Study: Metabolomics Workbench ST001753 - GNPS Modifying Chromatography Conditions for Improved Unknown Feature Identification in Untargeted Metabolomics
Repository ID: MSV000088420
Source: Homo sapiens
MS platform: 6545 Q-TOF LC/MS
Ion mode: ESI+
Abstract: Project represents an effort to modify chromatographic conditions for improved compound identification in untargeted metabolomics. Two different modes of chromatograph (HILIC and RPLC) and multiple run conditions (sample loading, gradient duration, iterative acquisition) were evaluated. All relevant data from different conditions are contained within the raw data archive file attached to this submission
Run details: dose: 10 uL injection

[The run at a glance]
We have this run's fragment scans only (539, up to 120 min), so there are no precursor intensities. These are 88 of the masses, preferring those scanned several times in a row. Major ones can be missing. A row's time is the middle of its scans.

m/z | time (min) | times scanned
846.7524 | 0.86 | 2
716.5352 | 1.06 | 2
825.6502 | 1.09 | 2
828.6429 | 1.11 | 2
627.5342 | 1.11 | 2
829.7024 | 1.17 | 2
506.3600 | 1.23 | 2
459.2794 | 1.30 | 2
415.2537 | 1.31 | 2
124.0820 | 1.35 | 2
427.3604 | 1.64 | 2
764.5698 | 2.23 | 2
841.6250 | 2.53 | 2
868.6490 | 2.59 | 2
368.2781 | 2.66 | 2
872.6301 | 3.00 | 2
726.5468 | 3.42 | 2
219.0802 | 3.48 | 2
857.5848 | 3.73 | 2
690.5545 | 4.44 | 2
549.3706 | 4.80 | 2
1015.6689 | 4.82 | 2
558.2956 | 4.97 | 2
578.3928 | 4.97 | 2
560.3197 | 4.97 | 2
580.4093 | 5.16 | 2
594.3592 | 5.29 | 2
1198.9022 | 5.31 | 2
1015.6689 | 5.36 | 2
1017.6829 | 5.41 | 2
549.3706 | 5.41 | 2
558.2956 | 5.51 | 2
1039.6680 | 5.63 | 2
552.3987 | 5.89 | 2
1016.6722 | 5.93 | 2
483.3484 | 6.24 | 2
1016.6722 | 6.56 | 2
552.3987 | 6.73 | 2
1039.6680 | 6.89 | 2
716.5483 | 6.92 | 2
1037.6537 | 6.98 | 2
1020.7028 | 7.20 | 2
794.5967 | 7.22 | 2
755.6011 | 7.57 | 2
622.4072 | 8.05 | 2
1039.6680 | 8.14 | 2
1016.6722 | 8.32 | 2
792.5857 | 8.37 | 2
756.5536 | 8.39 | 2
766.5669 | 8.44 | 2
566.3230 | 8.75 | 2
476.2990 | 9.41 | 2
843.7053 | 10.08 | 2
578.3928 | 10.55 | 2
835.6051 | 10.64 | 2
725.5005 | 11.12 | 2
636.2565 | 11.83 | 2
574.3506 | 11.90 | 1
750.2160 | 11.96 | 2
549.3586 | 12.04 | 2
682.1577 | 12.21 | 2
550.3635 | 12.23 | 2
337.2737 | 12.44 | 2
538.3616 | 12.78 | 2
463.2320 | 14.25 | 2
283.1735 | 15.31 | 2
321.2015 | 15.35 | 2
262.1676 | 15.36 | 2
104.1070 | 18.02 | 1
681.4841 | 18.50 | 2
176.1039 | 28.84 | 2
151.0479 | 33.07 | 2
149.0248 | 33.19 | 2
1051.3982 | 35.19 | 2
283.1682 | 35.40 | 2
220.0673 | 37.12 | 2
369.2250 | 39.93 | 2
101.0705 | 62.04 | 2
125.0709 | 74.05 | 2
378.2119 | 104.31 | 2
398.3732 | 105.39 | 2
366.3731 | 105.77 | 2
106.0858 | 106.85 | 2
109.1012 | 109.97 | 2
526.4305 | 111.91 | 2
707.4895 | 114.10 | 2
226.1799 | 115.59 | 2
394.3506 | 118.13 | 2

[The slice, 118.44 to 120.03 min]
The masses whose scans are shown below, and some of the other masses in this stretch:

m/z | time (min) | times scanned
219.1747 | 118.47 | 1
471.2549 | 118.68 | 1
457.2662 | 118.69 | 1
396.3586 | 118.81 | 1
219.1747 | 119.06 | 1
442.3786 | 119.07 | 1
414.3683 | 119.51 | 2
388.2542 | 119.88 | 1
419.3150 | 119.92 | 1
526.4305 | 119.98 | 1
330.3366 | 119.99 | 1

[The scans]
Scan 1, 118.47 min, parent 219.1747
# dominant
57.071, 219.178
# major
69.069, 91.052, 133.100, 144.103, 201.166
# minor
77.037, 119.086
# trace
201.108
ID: Small ions: 119.086 C9H11+, 69.069 C5H9+, 57.071 C4H9+.

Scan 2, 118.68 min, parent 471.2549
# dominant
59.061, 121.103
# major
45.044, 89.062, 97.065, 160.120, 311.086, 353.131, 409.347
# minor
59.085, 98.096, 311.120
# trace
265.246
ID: Small ions: 98.096 C6H12N+, 59.061 C2H7N2+.

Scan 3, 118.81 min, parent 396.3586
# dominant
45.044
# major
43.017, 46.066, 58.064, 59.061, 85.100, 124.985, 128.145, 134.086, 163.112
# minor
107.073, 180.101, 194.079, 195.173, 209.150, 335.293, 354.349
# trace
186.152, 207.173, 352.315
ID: Neutral losses: C2H2O to 354.349. Small ions: 163.112 C11H15O+, 85.100 C6H13+, 59.061 C2H7N2+, 58.064 C3H8N+, 43.017 C2H3O+. Candidate ion formulas, none certain: C23H46N3O2+ 0.26.

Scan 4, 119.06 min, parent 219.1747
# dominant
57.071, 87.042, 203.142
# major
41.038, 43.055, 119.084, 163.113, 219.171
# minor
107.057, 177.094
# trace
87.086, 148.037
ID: Ion formula probably C15H23O+. This spectrum alone may not be enough to confirm it.

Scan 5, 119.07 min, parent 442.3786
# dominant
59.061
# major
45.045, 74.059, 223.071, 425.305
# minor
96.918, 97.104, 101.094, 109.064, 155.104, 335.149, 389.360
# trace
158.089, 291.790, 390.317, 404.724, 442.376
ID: Small ions: 74.059 C3H8NO+, 59.061 C2H7N2+. Candidate ion formulas, none certain: C28H48N3O+ 0.22.

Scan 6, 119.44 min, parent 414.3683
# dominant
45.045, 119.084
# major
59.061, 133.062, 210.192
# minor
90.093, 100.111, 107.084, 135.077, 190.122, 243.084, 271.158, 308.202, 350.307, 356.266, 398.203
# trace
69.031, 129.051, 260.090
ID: Small ions: 100.111 C6H14N+, 59.061 C2H7N2+.

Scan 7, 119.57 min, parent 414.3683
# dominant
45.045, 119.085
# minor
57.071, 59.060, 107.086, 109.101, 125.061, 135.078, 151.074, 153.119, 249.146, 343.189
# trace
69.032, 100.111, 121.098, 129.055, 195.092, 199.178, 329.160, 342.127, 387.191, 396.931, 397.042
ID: Small ions: 119.085 C9H11+, 109.101 C8H13+, 107.086 C8H11+, 59.060 C2H7N2+, 57.071 C4H9+. Candidate ion formulas, none certain: C23H48N3O3+ 0.31.

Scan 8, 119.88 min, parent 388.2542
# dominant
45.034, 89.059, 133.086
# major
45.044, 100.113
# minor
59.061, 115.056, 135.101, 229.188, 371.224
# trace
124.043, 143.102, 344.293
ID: Ion formula probably C16H38NO9+. This spectrum alone may not be enough to confirm it. (p = 0.62).
Structure candidates for C16H34O9 [M+NH4]+, most likely first: Octaethylene glycol, OCCOCCOCCOCCOCCOCCOCCOCCO, p=0.29; something else, p=0.71
Peak assignments: m/z 45.034 C2H5O+; m/z 89.059 C4H9O2+; m/z 133.086 C6H13O3+; m/z 135.101 C6H15O3+

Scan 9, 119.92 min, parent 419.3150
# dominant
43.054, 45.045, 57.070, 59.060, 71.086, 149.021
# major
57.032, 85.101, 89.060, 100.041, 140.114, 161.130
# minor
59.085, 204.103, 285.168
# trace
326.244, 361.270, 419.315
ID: Composition C26H43O4+; not identified further. This scan alone may not settle the call. Some main peaks are unassigned, so the spectrum may be mixed.

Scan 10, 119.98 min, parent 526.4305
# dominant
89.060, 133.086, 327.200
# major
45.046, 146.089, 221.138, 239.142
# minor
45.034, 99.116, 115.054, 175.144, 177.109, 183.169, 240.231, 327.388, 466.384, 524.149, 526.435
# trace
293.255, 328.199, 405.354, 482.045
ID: C27H60NO8+; most likely C27H56O8 as [M+NH4]+. No structure assigned. (p = 0.92).
Structure candidates for C27H56O8 [M+NH4]+, most likely first: CCCCCCCCCCCC(C)OCCOCCOCCOCCOCCOCCOCCO (in silico), p=0.07; CCCCCCCCCCCCCOCCOCCOCCOCCOCCOCCOCCO, p=0.07; something else, p=0.86
Peak assignments: m/z 45.034 C2H5O+; m/z 99.116 C7H15+; m/z 115.054 C9H7+; m/z 240.231 C15H30NO+; m/z 327.200 C14H31O8+; m/z 526.435 C27H60NO8+ (precursor)

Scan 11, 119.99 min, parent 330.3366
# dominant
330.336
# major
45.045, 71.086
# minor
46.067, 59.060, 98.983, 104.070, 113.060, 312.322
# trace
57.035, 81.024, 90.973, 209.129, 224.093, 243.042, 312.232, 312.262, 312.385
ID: Composition C20H44NO2+; not identified further.

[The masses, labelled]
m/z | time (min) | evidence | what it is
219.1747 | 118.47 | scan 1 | unassigned
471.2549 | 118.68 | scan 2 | unassigned
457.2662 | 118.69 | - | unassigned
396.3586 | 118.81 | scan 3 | unassigned
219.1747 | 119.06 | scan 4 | tentatively C15H23O+
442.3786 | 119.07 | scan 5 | unassigned
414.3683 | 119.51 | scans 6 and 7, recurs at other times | unassigned (perhaps background, or a peak's tail)
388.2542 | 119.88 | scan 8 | tentatively C16H38NO9+
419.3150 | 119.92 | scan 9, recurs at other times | probably C26H43O4+ (the spectrum may be mixed) (perhaps background, or a peak's tail)
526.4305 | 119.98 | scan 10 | probably C27H56O8 [M+NH4]+
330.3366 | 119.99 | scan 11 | probably C20H44NO2+